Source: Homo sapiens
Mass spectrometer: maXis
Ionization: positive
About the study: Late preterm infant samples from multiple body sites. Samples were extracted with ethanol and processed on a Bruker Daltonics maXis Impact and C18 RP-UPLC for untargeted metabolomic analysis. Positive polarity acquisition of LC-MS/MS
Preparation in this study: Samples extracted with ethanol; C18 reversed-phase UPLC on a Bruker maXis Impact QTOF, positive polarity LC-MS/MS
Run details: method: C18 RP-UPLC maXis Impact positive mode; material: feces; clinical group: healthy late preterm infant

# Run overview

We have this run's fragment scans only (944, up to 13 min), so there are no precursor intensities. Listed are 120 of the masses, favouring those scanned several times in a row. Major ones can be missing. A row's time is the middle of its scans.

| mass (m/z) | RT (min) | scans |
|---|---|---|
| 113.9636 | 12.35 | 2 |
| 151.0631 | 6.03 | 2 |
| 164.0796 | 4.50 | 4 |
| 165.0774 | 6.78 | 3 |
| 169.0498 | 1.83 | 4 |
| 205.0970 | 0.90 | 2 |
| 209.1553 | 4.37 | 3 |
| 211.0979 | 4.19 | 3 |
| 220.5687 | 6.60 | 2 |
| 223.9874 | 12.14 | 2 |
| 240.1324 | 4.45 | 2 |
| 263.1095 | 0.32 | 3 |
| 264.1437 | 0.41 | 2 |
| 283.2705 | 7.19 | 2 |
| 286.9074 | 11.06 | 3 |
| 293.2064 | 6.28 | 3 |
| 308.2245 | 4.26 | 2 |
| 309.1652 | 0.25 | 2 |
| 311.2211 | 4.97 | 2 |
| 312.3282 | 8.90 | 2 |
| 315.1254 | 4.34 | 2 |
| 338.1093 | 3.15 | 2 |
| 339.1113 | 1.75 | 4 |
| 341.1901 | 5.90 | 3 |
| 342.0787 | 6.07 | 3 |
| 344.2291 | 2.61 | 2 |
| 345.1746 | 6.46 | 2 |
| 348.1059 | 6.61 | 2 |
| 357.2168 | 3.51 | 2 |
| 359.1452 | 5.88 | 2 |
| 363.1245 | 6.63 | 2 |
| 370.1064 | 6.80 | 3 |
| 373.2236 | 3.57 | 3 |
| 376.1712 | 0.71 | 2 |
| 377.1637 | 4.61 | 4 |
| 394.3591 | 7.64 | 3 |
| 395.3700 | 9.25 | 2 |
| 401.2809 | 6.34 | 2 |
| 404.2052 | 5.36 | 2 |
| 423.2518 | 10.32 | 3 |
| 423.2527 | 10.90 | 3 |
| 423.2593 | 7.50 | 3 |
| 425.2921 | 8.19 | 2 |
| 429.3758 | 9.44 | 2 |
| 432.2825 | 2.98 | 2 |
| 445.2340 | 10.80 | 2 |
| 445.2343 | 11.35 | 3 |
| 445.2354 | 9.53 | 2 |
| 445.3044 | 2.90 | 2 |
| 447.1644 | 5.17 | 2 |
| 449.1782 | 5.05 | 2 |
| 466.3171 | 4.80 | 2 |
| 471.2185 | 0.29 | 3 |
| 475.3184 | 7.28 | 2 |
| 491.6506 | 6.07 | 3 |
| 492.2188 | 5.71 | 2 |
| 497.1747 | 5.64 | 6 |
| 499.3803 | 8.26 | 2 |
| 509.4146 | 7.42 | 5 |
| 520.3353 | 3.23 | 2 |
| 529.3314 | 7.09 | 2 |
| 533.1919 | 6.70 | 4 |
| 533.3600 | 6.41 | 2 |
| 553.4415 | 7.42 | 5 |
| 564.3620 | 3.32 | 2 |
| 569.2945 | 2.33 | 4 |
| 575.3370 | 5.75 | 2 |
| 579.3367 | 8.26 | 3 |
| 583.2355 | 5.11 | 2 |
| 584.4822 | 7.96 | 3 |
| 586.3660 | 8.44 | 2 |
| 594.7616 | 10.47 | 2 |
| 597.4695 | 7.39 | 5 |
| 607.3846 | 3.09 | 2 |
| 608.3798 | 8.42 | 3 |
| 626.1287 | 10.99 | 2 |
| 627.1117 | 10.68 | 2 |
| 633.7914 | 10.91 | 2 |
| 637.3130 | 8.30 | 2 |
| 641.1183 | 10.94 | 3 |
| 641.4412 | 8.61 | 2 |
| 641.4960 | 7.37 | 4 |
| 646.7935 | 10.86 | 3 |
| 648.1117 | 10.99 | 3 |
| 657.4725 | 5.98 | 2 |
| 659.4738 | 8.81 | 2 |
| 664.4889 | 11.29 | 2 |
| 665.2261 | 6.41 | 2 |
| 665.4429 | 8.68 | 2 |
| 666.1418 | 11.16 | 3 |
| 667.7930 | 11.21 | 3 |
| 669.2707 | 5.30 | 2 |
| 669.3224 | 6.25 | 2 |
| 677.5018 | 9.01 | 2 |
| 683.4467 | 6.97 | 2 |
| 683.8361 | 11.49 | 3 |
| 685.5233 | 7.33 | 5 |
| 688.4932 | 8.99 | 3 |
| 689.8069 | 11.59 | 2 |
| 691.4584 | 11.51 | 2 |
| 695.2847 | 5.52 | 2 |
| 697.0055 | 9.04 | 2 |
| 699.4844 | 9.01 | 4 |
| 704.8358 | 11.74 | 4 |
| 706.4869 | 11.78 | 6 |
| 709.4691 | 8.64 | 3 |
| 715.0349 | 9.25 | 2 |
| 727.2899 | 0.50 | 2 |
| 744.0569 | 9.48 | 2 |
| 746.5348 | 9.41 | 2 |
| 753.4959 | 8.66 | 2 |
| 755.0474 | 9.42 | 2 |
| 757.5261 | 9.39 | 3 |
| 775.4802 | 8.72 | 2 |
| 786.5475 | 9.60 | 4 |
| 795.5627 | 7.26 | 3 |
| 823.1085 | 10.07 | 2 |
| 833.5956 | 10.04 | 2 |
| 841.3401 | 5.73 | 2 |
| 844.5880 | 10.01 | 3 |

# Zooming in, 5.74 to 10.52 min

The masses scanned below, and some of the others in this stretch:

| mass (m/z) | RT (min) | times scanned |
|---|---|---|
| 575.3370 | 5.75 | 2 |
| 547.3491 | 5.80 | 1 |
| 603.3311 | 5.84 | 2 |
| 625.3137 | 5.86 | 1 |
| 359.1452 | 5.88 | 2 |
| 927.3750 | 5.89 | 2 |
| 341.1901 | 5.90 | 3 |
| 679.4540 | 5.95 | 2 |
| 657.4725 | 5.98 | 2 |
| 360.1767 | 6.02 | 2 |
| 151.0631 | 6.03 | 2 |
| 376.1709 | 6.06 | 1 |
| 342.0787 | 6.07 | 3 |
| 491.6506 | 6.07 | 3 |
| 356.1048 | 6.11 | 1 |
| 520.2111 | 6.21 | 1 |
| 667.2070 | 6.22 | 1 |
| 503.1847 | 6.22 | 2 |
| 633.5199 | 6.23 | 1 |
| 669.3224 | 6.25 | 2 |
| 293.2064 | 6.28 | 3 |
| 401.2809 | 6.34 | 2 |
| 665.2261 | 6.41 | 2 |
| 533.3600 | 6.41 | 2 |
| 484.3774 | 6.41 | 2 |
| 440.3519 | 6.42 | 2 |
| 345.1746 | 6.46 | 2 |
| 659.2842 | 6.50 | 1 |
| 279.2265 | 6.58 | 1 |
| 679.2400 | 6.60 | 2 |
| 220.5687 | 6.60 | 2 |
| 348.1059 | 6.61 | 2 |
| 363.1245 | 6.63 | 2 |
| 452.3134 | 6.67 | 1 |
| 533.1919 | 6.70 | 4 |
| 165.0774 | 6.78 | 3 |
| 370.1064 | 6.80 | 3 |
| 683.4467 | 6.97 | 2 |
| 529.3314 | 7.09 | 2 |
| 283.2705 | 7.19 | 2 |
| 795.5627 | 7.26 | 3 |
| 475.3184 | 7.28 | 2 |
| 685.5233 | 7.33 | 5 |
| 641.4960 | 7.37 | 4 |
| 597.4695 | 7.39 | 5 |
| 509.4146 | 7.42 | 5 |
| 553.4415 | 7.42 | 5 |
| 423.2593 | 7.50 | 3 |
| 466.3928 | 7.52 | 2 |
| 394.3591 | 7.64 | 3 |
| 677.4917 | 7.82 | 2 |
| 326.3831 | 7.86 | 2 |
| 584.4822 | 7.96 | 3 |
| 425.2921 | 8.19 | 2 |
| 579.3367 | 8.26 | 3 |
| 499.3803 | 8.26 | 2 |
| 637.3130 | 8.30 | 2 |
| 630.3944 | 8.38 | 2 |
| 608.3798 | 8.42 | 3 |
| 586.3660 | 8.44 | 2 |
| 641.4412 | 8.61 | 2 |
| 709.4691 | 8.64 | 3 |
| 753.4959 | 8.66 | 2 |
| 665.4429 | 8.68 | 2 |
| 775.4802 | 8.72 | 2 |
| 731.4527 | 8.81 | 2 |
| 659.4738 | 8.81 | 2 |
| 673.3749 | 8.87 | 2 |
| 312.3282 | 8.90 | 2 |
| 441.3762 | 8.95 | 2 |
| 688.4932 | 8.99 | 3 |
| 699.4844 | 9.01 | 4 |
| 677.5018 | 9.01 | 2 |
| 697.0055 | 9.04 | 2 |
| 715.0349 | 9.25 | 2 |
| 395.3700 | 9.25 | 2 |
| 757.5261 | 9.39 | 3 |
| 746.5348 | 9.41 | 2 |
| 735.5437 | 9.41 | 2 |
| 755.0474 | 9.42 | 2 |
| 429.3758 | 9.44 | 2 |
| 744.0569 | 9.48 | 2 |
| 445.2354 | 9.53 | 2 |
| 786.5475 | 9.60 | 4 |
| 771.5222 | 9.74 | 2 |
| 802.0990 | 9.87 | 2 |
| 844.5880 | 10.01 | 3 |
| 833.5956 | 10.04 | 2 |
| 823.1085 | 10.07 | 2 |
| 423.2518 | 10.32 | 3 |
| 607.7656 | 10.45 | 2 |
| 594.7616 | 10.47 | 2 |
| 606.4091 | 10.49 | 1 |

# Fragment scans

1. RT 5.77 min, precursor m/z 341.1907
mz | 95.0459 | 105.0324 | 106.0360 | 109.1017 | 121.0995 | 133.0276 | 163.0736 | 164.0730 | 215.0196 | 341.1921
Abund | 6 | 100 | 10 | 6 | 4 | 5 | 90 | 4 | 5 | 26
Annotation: Tentative formulas, best first: C13H29N2O8+, score 0.17. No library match.

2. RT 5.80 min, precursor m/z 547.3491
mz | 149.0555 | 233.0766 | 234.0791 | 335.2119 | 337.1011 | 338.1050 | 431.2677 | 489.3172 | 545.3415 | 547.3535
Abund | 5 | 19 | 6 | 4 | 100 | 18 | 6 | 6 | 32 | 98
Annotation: Best ion formula, uncertain: C28H51O10+. This ion alone may not settle the call. Much of the strong signal is not assigned to this ion.

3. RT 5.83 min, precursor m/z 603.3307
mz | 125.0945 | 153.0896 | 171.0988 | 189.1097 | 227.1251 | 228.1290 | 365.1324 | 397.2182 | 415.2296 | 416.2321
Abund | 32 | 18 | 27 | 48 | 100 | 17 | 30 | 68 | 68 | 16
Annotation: Best ion formula, uncertain: C30H51O12+. This ion alone may not settle the call. Much of the strong signal is not assigned to this ion.

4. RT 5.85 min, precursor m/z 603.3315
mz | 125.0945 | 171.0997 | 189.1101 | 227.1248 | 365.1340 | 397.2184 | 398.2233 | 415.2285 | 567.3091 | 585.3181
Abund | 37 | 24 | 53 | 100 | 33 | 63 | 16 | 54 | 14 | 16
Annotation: Best ion formula, uncertain: C30H51O12+. This ion alone may not settle the call. Much of the strong signal is not assigned to this ion.

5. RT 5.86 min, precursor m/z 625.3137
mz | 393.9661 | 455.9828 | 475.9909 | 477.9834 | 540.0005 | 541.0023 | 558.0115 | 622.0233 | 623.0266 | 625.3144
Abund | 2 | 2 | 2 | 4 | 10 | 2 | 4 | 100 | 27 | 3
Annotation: Best ion formula, uncertain: C30H50NaO12+. A better scan would help confirm this. Much of the strong signal is not assigned to this ion.

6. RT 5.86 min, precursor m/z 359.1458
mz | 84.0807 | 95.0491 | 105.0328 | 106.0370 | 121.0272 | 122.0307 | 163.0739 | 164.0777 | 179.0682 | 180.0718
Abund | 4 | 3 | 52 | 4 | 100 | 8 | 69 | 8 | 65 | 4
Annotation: C20H23O6+; most likely C20H22O6 as [M+H]+. No structure assigned. (p = 0.87). Class: Benzene and substituted derivatives. A better scan would help confirm this.
Peaks: 121.0272 C7H5O2+ | 105.0328 C7H5O+

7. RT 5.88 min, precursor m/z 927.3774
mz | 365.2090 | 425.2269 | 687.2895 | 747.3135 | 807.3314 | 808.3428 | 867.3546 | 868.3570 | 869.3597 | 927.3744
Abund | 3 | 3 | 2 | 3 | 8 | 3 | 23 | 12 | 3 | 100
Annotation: Neutral losses: C2H4O2 to 867.3546, C6H12O6 to 747.3135. No confident formula. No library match.

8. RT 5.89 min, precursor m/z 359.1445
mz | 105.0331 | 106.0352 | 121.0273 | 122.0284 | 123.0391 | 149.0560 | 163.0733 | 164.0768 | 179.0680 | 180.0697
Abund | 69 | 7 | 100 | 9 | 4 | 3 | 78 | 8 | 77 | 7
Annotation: C20H23O6+; most likely C20H22O6 as [M+H]+. No structure assigned. A better scan would help confirm this. (p = 0.87).
Peaks: 121.0273 C7H5O2+ | 105.0331 C7H5O+

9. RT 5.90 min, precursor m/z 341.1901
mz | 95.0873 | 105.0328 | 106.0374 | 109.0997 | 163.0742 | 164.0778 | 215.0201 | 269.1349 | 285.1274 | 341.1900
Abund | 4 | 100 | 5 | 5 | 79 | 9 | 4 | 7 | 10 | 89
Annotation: Neutral losses: C4H8 to 285.1274. Tentative formulas, best first: C17H29N2O3S+, score 0.32. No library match.

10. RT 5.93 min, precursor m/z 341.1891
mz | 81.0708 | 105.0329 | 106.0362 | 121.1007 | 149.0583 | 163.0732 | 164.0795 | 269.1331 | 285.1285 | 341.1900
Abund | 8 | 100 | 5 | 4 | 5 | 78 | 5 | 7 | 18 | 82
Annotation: Neutral losses: C4H8 to 285.1285. Small ions: 81.0708 C6H9+. No confident formula. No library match.

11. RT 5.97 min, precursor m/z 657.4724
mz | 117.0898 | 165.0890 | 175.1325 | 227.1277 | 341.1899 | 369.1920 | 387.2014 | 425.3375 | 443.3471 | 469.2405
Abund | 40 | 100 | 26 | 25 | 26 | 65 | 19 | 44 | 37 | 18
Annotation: Best ion formula, uncertain: C33H69O12+. The call may need more than this one scan. Much of the strong signal is not assigned to this ion.

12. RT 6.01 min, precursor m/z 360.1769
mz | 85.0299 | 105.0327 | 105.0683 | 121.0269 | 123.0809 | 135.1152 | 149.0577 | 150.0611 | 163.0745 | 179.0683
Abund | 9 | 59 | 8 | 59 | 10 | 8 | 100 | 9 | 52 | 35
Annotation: Ion formula C20H26NO5+; adduct and structure open. A better scan would help confirm this. (p = 0.92).
Peaks: 163.0745 C10H11O2+ | 123.0809 C8H11O+ | 121.0269 C7H5O2+ | 105.0327 C7H5O+ | 85.0299 C4H5O2+

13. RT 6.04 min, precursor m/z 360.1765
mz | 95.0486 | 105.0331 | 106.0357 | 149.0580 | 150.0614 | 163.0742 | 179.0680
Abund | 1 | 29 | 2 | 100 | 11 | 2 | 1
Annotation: Best ion formula, uncertain: C20H26NO5+. A better scan would help confirm this. Much of the strong signal is not assigned to this ion.

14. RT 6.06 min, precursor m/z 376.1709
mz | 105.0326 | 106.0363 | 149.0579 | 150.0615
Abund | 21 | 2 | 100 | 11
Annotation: Ion formula C20H26NO6+; adduct and structure open. A better scan would help confirm this. Much of the strong signal is not assigned to this ion.

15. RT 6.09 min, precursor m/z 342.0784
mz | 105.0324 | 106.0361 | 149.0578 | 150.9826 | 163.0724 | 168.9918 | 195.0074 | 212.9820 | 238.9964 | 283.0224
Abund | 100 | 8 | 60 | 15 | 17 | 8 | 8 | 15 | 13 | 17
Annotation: Likely calcium adduct ion: CaC17H19N2OCl+. (p = 0.55)

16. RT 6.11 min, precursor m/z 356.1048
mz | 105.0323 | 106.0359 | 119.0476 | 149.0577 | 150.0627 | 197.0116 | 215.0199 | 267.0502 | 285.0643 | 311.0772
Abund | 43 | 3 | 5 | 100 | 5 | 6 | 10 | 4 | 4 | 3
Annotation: Tentative formulas, best first: C12H19N3NaO8+, score 0.11; C14H18N3O8+, score 0.08. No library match.

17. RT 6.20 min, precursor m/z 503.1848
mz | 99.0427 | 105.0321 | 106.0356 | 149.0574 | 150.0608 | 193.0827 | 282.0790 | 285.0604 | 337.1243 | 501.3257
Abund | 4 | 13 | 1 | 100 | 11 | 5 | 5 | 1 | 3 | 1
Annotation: Best ion formula, uncertain: C26H31O10+. A better scan would help confirm this. Much of the strong signal is not assigned to this ion.

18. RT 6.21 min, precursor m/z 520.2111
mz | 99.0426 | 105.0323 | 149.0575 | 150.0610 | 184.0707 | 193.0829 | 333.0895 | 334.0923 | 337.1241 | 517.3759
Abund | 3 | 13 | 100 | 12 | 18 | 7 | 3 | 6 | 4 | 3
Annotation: Best ion formula, uncertain: C26H34NO10+. A better scan would help confirm this. Much of the strong signal is not assigned to this ion.

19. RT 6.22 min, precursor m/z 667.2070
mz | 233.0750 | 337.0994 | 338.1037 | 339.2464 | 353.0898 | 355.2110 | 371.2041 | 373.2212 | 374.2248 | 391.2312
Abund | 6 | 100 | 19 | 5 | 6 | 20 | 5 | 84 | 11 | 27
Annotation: Tentative formulas, best first: C31H41O12P2+, score 0.21. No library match.

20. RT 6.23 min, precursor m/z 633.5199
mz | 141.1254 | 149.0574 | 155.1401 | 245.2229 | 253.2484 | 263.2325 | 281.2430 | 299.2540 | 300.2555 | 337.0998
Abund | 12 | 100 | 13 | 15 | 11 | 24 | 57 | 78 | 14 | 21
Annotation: No confident formula. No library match.

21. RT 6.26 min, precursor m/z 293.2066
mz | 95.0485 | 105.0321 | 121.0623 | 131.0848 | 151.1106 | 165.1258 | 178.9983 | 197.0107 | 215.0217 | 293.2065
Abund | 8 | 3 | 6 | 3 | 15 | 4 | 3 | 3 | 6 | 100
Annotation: No confident formula. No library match.

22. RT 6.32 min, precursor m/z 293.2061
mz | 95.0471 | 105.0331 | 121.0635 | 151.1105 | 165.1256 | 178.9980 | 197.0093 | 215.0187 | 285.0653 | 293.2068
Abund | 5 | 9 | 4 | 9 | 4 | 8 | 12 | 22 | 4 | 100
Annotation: Best ion formula, uncertain: C16H30NaO3+. A better scan would help confirm this.

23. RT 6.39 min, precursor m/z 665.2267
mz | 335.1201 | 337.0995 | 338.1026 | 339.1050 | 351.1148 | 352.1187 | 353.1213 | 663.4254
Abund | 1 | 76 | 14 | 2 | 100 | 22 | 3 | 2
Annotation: Tentative formulas, best first: C28H41O18+, score 0.30. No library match.

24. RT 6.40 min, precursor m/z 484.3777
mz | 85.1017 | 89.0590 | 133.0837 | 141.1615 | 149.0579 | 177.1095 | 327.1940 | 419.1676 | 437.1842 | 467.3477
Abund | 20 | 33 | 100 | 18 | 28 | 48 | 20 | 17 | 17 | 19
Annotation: Small ions: 89.0590 C4H9O2+, 85.1017 C6H13+. No confident formula. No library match.

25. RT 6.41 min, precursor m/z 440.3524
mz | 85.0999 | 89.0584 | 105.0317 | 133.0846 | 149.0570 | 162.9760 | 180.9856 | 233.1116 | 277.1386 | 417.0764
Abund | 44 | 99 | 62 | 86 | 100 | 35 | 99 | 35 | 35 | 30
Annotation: Best ion formula, uncertain: C22H50NO7+. A better scan would help confirm this. Much of the strong signal is not assigned to this ion.

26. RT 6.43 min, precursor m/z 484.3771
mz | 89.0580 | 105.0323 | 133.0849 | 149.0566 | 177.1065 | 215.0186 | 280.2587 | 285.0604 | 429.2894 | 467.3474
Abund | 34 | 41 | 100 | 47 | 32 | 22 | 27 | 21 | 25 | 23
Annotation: No confident formula. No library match.

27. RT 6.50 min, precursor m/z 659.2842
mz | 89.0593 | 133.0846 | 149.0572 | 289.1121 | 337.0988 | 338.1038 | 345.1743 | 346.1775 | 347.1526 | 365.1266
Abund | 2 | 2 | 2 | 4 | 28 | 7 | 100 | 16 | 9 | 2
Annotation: Tentative formulas, best first: C38H43O10+, score 0.28. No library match.

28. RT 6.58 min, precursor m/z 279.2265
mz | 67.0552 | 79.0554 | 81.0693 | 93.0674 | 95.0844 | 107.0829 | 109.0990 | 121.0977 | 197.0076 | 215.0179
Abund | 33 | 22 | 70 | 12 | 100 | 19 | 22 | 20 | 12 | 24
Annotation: Small ions: 79.0554 C6H7+, 67.0552 C5H7+. No confident formula. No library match.

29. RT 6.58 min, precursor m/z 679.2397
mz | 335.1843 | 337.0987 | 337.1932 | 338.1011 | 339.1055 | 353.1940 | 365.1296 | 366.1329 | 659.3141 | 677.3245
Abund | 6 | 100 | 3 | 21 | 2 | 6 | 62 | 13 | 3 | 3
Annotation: Tentative formulas, best first: C36H39O13+, score 0.19; C29H43O18+, score 0.14. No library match.

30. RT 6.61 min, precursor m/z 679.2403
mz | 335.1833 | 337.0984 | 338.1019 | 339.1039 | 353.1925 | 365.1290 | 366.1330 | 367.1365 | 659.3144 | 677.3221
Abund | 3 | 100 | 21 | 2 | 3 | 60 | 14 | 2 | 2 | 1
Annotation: Tentative formulas, best first: C29H43O18+, score 0.14; C36H39O13+, score 0.10. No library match.

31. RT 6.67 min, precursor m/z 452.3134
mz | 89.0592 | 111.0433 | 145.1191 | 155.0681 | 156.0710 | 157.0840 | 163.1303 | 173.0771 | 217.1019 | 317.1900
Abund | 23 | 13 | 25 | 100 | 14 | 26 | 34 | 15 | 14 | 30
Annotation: Small ions: 89.0592 C4H9O2+. No confident formula. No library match.

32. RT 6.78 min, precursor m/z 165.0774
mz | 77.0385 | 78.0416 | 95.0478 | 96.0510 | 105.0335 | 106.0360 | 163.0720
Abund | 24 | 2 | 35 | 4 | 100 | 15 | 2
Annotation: Tentative formulas, best first: C7H9N4O+, score 0.77. Top candidate: [M+H]+ of C7H8N4O. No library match.

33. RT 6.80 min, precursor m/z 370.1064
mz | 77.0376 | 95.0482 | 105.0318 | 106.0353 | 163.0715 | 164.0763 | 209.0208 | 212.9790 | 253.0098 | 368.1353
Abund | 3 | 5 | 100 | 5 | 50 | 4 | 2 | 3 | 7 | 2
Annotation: Tentative formulas, best first: C15H20N3O6S+, score 0.27. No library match.

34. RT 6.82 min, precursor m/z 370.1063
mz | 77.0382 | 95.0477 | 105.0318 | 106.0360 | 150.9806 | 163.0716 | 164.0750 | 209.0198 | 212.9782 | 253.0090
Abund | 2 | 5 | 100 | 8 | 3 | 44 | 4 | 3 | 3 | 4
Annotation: Tentative formulas, best first: C15H20N3O6S+, score 0.29. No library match.

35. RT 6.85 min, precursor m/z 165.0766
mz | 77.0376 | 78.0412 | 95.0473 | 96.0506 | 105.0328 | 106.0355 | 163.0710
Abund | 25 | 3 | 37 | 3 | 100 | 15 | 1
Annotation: Tentative formulas, best first: C7H9N4O+, score 0.84. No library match.

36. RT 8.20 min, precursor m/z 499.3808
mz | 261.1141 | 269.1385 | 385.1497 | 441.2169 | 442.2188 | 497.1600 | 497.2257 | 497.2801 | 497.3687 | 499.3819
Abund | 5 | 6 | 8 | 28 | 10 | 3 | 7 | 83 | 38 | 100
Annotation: Best ion formula, uncertain: C32H51O4+. A better scan would help confirm this. Much of the strong signal is not assigned to this ion.

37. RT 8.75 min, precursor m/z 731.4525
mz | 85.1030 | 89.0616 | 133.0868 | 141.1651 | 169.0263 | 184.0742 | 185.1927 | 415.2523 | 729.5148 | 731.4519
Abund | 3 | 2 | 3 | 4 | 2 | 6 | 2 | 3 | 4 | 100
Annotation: Small ions: 141.1651 C10H21+, 89.0616 C4H9O2+, 85.1030 C6H13+. No confident formula. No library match.

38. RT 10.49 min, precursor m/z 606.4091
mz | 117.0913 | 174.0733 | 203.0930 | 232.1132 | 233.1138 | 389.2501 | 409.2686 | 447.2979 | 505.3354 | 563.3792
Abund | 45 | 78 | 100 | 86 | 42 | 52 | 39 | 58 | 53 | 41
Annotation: No confident formula. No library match.

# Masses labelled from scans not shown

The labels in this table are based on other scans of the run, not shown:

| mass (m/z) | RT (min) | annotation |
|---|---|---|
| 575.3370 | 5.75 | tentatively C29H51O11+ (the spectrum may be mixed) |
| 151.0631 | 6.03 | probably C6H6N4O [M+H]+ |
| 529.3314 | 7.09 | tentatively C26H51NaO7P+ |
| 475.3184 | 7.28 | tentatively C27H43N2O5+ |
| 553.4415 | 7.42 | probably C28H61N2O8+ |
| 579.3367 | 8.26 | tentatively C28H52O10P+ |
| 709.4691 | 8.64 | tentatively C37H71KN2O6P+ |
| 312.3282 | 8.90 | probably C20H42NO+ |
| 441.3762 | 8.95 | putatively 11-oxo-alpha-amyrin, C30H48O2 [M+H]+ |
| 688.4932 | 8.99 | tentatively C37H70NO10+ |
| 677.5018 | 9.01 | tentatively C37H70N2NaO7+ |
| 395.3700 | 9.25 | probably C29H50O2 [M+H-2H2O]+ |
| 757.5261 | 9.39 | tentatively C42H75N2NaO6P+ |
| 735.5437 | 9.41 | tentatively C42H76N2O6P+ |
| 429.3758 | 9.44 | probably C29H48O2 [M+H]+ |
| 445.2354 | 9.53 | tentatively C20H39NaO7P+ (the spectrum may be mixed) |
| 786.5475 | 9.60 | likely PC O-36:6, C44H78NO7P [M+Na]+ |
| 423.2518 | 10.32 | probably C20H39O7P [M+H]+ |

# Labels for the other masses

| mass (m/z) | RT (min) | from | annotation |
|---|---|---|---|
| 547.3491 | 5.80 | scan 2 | tentatively C28H51O10+ (the spectrum may be mixed) |
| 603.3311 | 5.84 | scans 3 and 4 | tentatively C30H51O12+ (the spectrum may be mixed) |
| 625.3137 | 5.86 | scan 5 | tentatively C30H50NaO12+ (the spectrum may be mixed) |
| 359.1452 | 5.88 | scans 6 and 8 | probably C20H22O6 [M+H]+ |
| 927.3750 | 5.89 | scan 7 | unknown |
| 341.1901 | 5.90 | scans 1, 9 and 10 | unknown |
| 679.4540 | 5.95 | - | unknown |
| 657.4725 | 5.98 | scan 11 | tentatively C33H69O12+ (the spectrum may be mixed) |
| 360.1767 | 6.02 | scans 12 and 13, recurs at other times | probably C20H26NO5+ (perhaps background, or a peak's tail) |
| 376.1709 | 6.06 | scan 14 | probably C20H26NO6+ (the spectrum may be mixed) |
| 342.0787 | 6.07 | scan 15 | probably a calcium adduct ion |
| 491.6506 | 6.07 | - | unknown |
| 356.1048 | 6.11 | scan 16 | unknown |
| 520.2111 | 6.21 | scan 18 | tentatively C26H34NO10+ (the spectrum may be mixed) |
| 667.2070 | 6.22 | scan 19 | unknown |
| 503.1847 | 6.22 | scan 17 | tentatively C26H31O10+ (the spectrum may be mixed) |
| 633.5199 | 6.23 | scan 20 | unknown |
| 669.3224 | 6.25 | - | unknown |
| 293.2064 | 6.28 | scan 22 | tentatively C16H30NaO3+ |
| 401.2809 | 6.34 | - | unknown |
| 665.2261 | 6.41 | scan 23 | unknown |
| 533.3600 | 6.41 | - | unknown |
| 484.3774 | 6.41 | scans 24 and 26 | unknown |
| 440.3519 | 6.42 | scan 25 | tentatively C22H50NO7+ (the spectrum may be mixed) |
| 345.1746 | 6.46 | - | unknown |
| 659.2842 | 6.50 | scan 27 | unknown |
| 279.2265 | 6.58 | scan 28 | unknown |
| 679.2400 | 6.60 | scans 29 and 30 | unknown |
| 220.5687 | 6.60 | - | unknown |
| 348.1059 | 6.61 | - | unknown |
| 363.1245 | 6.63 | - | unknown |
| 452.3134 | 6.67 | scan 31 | unknown |
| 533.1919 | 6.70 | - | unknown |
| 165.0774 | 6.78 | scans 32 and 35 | unknown |
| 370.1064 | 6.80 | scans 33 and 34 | unknown |
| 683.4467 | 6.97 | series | probably a PEG-type polymer or detergent, one of a series with steps of C2H4O |
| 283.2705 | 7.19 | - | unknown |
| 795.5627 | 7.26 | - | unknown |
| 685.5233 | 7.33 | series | probably a PEG-type polymer or detergent, one of a series with steps of C2H4O |
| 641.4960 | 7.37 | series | probably a PEG-type polymer or detergent, one of a series with steps of C2H4O |
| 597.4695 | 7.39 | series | probably a PEG-type polymer or detergent, one of a series with steps of C2H4O |
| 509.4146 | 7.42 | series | probably a PEG-type polymer or detergent, one of a series with steps of C2H4O |
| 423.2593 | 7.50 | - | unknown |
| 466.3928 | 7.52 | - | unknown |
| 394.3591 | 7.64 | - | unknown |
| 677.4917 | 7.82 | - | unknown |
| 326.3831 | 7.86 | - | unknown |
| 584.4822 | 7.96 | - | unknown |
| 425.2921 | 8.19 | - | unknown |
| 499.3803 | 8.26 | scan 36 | tentatively C32H51O4+ (the spectrum may be mixed) |
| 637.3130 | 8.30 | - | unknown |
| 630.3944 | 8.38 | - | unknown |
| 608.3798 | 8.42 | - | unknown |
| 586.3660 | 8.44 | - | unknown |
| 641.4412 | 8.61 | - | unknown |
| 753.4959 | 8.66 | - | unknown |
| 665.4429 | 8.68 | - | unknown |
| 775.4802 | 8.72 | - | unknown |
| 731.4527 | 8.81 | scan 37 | unknown |
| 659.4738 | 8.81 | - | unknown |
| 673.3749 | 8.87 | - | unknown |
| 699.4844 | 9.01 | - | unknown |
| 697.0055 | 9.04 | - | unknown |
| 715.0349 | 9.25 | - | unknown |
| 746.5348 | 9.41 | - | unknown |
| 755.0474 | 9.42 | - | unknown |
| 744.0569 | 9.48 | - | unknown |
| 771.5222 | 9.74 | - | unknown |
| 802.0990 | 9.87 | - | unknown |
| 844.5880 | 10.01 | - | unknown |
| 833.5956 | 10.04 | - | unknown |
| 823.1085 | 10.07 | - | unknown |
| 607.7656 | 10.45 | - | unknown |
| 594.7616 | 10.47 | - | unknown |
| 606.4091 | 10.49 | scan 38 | unknown |